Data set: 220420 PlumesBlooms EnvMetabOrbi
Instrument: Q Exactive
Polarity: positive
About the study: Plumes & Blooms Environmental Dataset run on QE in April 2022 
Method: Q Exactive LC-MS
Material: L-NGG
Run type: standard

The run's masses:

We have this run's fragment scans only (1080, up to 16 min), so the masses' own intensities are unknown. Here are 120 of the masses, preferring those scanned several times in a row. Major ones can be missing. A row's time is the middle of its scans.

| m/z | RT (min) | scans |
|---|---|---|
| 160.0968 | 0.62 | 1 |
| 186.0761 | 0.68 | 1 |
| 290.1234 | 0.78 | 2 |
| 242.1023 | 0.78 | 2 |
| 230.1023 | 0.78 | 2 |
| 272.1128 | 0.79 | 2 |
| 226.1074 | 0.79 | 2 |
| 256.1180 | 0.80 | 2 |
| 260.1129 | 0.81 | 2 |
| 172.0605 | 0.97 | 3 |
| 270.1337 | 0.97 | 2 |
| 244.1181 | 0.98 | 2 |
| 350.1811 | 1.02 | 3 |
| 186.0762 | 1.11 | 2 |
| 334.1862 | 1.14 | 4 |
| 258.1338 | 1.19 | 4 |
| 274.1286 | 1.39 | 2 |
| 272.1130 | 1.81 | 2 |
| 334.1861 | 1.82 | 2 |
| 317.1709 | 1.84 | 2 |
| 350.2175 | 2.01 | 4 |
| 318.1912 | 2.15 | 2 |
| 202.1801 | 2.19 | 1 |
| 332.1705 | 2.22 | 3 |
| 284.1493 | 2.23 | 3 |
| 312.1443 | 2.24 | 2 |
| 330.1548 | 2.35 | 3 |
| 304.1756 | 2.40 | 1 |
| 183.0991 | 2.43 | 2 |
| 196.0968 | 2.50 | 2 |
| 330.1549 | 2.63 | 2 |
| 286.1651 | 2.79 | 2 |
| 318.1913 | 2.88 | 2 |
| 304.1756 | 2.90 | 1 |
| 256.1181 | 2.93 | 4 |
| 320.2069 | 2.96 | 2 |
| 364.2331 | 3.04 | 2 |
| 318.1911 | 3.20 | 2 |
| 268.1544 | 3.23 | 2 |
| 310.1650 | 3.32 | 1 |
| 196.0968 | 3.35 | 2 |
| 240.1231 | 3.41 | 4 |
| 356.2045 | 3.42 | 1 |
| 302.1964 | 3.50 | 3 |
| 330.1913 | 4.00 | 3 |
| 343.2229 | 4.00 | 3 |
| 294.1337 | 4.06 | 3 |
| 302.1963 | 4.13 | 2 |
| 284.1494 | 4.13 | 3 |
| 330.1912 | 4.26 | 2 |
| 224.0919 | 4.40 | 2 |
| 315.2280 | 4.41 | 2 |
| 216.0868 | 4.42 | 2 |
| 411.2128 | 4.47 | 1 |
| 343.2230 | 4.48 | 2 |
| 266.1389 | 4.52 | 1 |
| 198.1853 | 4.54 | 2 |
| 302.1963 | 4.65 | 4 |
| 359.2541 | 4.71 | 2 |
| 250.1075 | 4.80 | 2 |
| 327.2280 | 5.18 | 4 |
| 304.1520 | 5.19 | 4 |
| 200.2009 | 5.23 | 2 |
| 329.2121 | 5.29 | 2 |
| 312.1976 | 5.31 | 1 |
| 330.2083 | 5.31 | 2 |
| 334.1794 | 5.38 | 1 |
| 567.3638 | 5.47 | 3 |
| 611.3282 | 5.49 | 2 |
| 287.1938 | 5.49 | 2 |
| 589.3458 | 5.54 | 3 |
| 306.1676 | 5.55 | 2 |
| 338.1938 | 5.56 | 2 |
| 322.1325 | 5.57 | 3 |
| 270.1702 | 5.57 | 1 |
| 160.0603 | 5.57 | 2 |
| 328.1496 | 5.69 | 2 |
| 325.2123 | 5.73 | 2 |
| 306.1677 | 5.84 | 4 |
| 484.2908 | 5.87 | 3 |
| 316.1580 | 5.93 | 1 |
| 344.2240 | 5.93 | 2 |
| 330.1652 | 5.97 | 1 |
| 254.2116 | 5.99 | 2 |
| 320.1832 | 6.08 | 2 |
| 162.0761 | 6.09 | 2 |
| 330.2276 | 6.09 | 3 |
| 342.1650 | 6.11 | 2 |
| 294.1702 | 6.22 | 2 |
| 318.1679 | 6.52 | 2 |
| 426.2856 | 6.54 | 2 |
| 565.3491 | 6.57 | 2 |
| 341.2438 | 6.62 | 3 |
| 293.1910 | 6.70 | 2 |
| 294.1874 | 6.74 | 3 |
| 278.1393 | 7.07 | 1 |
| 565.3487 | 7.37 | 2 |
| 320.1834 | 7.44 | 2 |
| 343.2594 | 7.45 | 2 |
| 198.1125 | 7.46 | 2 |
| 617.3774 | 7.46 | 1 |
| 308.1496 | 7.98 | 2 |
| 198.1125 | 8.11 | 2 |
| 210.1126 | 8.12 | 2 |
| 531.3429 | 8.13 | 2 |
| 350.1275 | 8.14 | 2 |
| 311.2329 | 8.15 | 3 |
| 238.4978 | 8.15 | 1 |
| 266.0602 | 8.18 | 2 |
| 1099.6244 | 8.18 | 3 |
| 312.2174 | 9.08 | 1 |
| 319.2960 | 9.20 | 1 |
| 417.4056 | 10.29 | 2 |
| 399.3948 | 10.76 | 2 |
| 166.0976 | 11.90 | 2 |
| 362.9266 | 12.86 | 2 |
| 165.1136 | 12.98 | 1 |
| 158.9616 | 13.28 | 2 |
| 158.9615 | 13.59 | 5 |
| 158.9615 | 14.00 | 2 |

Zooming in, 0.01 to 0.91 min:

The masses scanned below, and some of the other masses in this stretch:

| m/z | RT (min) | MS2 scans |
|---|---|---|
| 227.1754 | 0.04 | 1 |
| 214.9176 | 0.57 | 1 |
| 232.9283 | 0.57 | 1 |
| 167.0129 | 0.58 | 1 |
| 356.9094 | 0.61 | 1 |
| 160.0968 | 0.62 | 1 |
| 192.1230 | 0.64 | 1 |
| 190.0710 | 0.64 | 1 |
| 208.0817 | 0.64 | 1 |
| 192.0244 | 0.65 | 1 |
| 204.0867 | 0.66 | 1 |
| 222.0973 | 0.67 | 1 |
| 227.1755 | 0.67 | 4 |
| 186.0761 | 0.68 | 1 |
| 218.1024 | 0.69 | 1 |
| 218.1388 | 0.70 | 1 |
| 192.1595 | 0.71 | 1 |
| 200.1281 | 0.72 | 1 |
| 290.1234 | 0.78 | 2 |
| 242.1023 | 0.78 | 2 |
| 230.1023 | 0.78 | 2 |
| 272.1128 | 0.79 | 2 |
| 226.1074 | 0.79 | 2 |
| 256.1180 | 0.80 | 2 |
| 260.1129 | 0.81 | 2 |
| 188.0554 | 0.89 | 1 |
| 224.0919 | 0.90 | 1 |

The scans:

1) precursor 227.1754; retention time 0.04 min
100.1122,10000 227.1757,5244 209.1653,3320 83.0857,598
The ion is C12H23N2O2+.
Fragment ions: 83.0857: C6H11+; 100.1122: C6H14N+; 209.1653: C12H21N2O+; 227.1757: precursor

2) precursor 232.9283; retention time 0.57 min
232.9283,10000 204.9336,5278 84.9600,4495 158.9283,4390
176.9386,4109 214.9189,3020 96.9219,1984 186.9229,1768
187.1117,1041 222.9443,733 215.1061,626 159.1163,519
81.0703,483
Likely inorganic or metal-containing ion.

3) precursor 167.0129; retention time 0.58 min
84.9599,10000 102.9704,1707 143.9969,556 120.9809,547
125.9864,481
Likely inorganic or metal-containing ion.

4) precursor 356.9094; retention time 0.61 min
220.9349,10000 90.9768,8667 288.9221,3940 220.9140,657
Likely inorganic or metal-containing ion. A better scan would help confirm this.

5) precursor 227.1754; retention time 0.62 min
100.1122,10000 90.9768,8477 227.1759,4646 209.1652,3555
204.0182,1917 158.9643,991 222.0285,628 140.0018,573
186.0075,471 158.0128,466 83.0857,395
Tentative composition C12H23N2O2+. The call may need more than this one scan.
Fragment ions: 100.1122: C6H14N+; 209.1652: C12H21N2O+; 227.1759: precursor

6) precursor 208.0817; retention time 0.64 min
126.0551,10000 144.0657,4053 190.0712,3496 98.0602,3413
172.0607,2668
Tentatively 2-(2,2-dihydroxyethylamino)pentanedioic acid, O=C(O)CCC(NCC(O)O)C(=O)O (C7H13NO6, [M+H]+).
Candidates for C7H13NO6 [M+H]+, with the chance of each: 0.61 2-(2,2-dihydroxyethylamino)pentanedioic acid, O=C(O)CCC(NCC(O)O)C(=O)O; 0.03 CNC(C(=O)O)C(O)C(O)C(O)C=O (in silico); 0.36 other
Fragment ions: 98.0602: C5H8NO+; 126.0551: C6H8NO2+; 144.0657: C6H10NO3+; 172.0607: C7H10NO4+; 190.0712: C7H12NO5+

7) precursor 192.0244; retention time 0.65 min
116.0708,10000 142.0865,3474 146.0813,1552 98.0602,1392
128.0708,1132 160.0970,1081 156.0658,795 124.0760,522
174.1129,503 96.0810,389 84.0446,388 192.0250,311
Formula: undetermined. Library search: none.

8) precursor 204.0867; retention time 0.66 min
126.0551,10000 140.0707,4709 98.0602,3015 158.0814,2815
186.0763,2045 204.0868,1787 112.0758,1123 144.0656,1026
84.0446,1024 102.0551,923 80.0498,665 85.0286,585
The ion is C8H14NO5+.
Fragment ions: 80.0498: C5H6N+; 84.0446: C4H6NO+; 85.0286: C4H5O2+; 98.0602: C5H8NO+; 102.0551: C4H8NO2+; 112.0758: C6H10NO+; 126.0551: C6H8NO2+; 140.0707: C7H10NO2+; 144.0656: C6H10NO3+; 158.0814: C7H12NO3+; 186.0763: C8H12NO4+; 204.0868: precursor

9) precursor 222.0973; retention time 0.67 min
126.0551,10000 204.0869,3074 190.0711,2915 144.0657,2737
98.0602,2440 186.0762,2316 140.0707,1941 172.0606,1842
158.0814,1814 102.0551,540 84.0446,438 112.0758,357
Ion C8H16NO6+, likely [M+H]+ of C8H15NO6; structure open.
Fragment ions: 84.0446: C4H6NO+; 98.0602: C5H8NO+; 102.0551: C4H8NO2+; 126.0551: C6H8NO2+; 140.0707: C7H10NO2+; 144.0657: C6H10NO3+; 158.0814: C7H12NO3+; 172.0606: C7H10NO4+; 186.0762: C8H12NO4+; 190.0711: C7H12NO5+; 204.0869: C8H14NO5+

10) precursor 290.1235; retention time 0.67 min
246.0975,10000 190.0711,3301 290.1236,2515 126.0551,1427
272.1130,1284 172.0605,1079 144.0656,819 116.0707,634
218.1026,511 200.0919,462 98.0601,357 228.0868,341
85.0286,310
The ion is C12H20NO7+.
Fragment ions: 116.0707: C5H10NO2+; 126.0551: C6H8NO2+; 144.0656: C6H10NO3+; 172.0605: C7H10NO4+; 190.0711: C7H12NO5+; 200.0919: C9H14NO4+; 218.1026: C9H16NO5+; 246.0975: C10H16NO6+; 272.1130: C12H18NO6+; 290.1236: precursor

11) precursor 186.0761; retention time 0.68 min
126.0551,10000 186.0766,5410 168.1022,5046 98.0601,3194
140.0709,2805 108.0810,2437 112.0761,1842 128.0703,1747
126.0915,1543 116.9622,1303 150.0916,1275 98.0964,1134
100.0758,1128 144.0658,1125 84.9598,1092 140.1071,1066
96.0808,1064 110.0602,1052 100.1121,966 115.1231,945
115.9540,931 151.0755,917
Elutes with scan 9, and together they fit one molecule, C8H15NO6, as [M+H]+ there and [M+H-2H2O]+ here. The ion is then C8H12NO4+.
Fragment ions: 96.0808: C6H10N+; 98.0601: C5H8NO+; 98.0964: C6H12N+; 100.0758: C5H10NO+; 108.0810: C7H10N+; 110.0602: C6H8NO+; 112.0761: C6H10NO+; 126.0551: C6H8NO2+; 128.0703: C6H10NO2+; 140.0709: C7H10NO2+; 144.0658: C6H10NO3+; 186.0766: precursor

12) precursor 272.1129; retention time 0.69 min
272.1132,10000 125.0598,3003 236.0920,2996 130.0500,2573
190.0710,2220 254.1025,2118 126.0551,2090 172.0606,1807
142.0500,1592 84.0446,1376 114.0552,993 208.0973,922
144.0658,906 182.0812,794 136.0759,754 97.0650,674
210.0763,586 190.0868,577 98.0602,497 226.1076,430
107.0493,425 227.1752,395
The ion is C12H18NO6+.
Fragment ions: 84.0446: C4H6NO+; 97.0650: C6H9O+; 98.0602: C5H8NO+; 107.0493: C7H7O+; 114.0552: C5H8NO2+; 125.0598: C7H9O2+; 126.0551: C6H8NO2+; 136.0759: C8H10NO+; 144.0658: C6H10NO3+; 172.0606: C7H10NO4+; 182.0812: C9H12NO3+; 190.0710: C7H12NO5+; 190.0868: C11H12NO2+; 208.0973: C11H14NO3+; 210.0763: C10H12NO4+; 226.1076: C11H16NO4+; 236.0920: C12H14NO4+; 254.1025: C12H16NO5+; 272.1132: precursor

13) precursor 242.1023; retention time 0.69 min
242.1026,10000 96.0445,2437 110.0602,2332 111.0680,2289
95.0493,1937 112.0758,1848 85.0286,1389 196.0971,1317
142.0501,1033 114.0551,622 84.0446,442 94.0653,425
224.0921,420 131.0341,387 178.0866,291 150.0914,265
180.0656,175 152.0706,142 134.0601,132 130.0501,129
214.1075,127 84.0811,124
The ion is C11H16NO5+.
Fragment ions: 84.0446: C4H6NO+; 84.0811: C5H10N+; 85.0286: C4H5O2+; 94.0653: C6H8N+; 95.0493: C6H7O+; 96.0445: C5H6NO+; 110.0602: C6H8NO+; 112.0758: C6H10NO+; 114.0551: C5H8NO2+; 131.0341: C5H7O4+; 134.0601: C8H8NO+; 150.0914: C9H12NO+; 152.0706: C8H10NO2+; 178.0866: C10H12NO2+; 180.0656: C9H10NO3+; 196.0971: C10H14NO3+; 214.1075: C10H16NO4+; 224.0921: C11H14NO4+; 242.1026: precursor

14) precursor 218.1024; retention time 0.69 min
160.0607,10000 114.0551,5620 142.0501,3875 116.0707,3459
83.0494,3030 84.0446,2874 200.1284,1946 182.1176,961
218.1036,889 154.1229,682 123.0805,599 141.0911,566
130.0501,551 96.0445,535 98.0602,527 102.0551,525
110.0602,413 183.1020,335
Ion C9H16NO5+, likely [M+H]+ of C9H15NO5; structure open.
Candidates for C9H15NO5 [M+H]+, with the chance of each: 0.16 CC(=O)CCNC(CCC(=O)O)C(=O)O (in silico); 0.84 other
Fragment ions: 83.0494: C5H7O+; 84.0446: C4H6NO+; 96.0445: C5H6NO+; 98.0602: C5H8NO+; 102.0551: C4H8NO2+; 110.0602: C6H8NO+; 114.0551: C5H8NO2+; 116.0707: C5H10NO2+; 123.0805: C8H11O+; 141.0911: C8H13O2+; 160.0607: C6H10NO4+; 218.1036: precursor

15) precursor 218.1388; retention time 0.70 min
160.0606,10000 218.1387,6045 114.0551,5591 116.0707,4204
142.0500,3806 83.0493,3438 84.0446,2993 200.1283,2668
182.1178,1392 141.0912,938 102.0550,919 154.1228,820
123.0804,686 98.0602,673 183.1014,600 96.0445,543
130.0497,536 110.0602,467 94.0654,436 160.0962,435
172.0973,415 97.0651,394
The ion is C10H20NO4+.
Fragment ions: 83.0493: C5H7O+; 84.0446: C4H6NO+; 94.0654: C6H8N+; 96.0445: C5H6NO+; 98.0602: C5H8NO+; 102.0550: C4H8NO2+; 110.0602: C6H8NO+; 114.0551: C5H8NO2+; 116.0707: C5H10NO2+; 123.0804: C8H11O+; 141.0912: C8H13O2+; 154.1228: C9H16NO+; 160.0606: C6H10NO4+; 160.0962: C7H14NO3+; 172.0973: C8H14NO3+; 182.1178: C10H16NO2+; 183.1014: C10H15O3+; 200.1283: C10H18NO3+; 218.1387: precursor

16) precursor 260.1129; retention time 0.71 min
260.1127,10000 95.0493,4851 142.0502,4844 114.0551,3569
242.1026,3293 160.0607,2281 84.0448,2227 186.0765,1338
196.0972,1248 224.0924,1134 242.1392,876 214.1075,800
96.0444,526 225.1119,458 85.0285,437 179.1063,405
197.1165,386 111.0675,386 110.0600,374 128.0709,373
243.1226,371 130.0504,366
The ion is C11H18NO6+. Likely class: Carboxylic acids and derivatives.
Fragment ions: 84.0448: C4H6NO+; 85.0285: C4H5O2+; 95.0493: C6H7O+; 96.0444: C5H6NO+; 110.0600: C6H8NO+; 114.0551: C5H8NO2+; 128.0709: C6H10NO2+; 160.0607: C6H10NO4+; 186.0765: C8H12NO4+; 196.0972: C10H14NO3+; 214.1075: C10H16NO4+; 224.0924: C11H14NO4+; 242.1026: C11H16NO5+; 260.1127: precursor

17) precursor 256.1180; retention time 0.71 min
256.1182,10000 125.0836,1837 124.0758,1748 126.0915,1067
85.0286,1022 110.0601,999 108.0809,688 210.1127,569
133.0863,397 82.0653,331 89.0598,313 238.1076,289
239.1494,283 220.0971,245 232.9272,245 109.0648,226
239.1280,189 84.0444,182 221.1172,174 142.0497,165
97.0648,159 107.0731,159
The ion is C12H18NO5+.
Fragment ions: 82.0653: C5H8N+; 84.0444: C4H6NO+; 85.0286: C4H5O2+; 89.0598: C4H9O2+; 97.0648: C6H9O+; 108.0809: C7H10N+; 109.0648: C7H9O+; 110.0601: C6H8NO+; 124.0758: C7H10NO+; 126.0915: C7H12NO+; 133.0863: C6H13O3+; 210.1127: C11H16NO3+; 220.0971: C12H14NO3+; 238.1076: C12H16NO4+; 256.1182: precursor

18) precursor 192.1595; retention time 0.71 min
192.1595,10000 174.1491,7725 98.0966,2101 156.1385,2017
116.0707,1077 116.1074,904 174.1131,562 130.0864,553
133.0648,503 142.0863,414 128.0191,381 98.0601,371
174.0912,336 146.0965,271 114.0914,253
C9H21NO3, [M+H]+: Triisopropanolamine or an isomer (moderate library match). CC(O)CN(CC(C)O)CC(C)O.
Fragment ions: 98.0966: C6H12N+; 114.0914: C6H12NO+; 116.1074: C6H14NO+; 156.1385: C9H18NO+; 174.1491: C9H20NO2+; 192.1595: precursor

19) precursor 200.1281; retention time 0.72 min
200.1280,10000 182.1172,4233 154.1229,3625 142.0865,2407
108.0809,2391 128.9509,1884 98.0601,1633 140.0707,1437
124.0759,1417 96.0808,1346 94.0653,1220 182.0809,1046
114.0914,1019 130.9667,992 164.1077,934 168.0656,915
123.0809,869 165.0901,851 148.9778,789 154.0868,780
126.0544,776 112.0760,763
The ion is C10H18NO3+.
Fragment ions: 94.0653: C6H8N+; 96.0808: C6H10N+; 98.0601: C5H8NO+; 108.0809: C7H10N+; 112.0760: C6H10NO+; 114.0914: C6H12NO+; 123.0809: C8H11O+; 124.0759: C7H10NO+; 126.0544: C6H8NO2+; 140.0707: C7H10NO2+; 142.0865: C7H12NO2+; 154.0868: C8H12NO2+; 154.1229: C9H16NO+; 164.1077: C10H14NO+; 182.1172: C10H16NO2+; 200.1280: precursor

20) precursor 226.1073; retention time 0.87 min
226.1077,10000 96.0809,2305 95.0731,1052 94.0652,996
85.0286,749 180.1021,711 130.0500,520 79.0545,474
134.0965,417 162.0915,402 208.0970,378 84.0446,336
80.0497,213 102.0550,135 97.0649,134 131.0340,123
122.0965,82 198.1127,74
The ion is C11H16NO4+. Likely class: Carboxylic acids and derivatives.
Fragment ions: 79.0545: C6H7+; 80.0497: C5H6N+; 84.0446: C4H6NO+; 85.0286: C4H5O2+; 94.0652: C6H8N+; 96.0809: C6H10N+; 97.0649: C6H9O+; 102.0550: C4H8NO2+; 131.0340: C5H7O4+; 134.0965: C9H12N+; 162.0915: C10H12NO+; 180.1021: C10H14NO2+; 208.0970: C11H14NO3+; 226.1077: precursor

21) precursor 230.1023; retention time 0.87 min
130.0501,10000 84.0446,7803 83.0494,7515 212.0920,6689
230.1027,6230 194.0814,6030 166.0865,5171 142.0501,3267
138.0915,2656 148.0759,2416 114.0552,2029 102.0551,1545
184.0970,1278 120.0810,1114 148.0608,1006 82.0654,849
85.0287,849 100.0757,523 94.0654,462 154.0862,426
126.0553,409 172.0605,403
The ion is C10H16NO5+.
Fragment ions: 82.0654: C5H8N+; 83.0494: C5H7O+; 84.0446: C4H6NO+; 85.0287: C4H5O2+; 94.0654: C6H8N+; 100.0757: C5H10NO+; 102.0551: C4H8NO2+; 114.0552: C5H8NO2+; 120.0810: C8H10N+; 126.0553: C6H8NO2+; 138.0915: C8H12NO+; 148.0608: C5H10NO4+; 148.0759: C9H10NO+; 154.0862: C8H12NO2+; 166.0865: C9H12NO2+; 172.0605: C7H10NO4+; 184.0970: C9H14NO3+; 194.0814: C10H12NO3+; 212.0920: C10H14NO4+; 230.1027: precursor

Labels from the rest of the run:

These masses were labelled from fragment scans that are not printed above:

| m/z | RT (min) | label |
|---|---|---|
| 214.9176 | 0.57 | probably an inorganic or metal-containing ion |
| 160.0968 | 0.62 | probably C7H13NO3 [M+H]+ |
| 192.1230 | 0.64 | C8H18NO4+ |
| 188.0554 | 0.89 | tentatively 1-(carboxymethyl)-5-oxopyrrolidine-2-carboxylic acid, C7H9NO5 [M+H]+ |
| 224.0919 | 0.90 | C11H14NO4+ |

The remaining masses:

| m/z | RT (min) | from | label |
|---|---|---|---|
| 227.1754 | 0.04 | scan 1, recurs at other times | C12H23N2O2+ (perhaps background, or a peak's tail) |
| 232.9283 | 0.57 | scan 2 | probably an inorganic or metal-containing ion |
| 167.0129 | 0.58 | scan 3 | probably an inorganic or metal-containing ion |
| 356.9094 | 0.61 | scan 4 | probably an inorganic or metal-containing ion |
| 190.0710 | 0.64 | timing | probably [M+H-H2O]+ of the molecule that gives 208.0817 (tentatively 2-(2,2-dihydroxyethylamino)pentanedioic acid) |
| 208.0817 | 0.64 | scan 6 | tentatively 2-(2,2-dihydroxyethylamino)pentanedioic acid, C7H13NO6 [M+H]+ |
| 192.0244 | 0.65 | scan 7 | unlabelled |
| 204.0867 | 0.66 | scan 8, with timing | probably [M+H-H2O]+ of the molecule that gives 222.0973 (C8H15NO6) |
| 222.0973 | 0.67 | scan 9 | probably C8H15NO6 [M+H]+ |
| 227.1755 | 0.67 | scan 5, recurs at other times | tentatively C12H23N2O2+ (perhaps background, or a peak's tail) |
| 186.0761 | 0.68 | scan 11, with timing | probably [M+H-2H2O]+ of the molecule that gives 222.0973 (C8H15NO6) |
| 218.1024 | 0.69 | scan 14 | probably C9H15NO5 [M+H]+ |
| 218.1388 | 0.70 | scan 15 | C10H20NO4+ |
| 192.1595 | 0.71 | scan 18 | tentatively Triisopropanolamine or an isomer, C9H21NO3 [M+H]+, usually a lab contaminant |
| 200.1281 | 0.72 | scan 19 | C10H18NO3+ |
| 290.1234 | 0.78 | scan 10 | C12H20NO7+ |
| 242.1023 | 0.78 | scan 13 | C11H16NO5+ |
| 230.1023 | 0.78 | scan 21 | C10H16NO5+ |
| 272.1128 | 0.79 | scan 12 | C12H18NO6+ |
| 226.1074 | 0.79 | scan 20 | C11H16NO4+ |
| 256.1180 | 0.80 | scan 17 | C12H18NO5+ |
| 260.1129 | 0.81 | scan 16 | C11H18NO6+ |

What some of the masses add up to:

- At 0.64 min, 2 masses probably come from one molecule, tentatively 2-(2,2-dihydroxyethylamino)pentanedioic acid (C7H13NO6): 208.0817 [M+H]+ and 190.0710 [M+H-H2O]+.
- At 0.67 min, 3 masses probably come from one molecule, C8H15NO6: 222.0973 [M+H]+, 204.0867 [M+H-H2O]+ and 186.0761 [M+H-2H2O]+.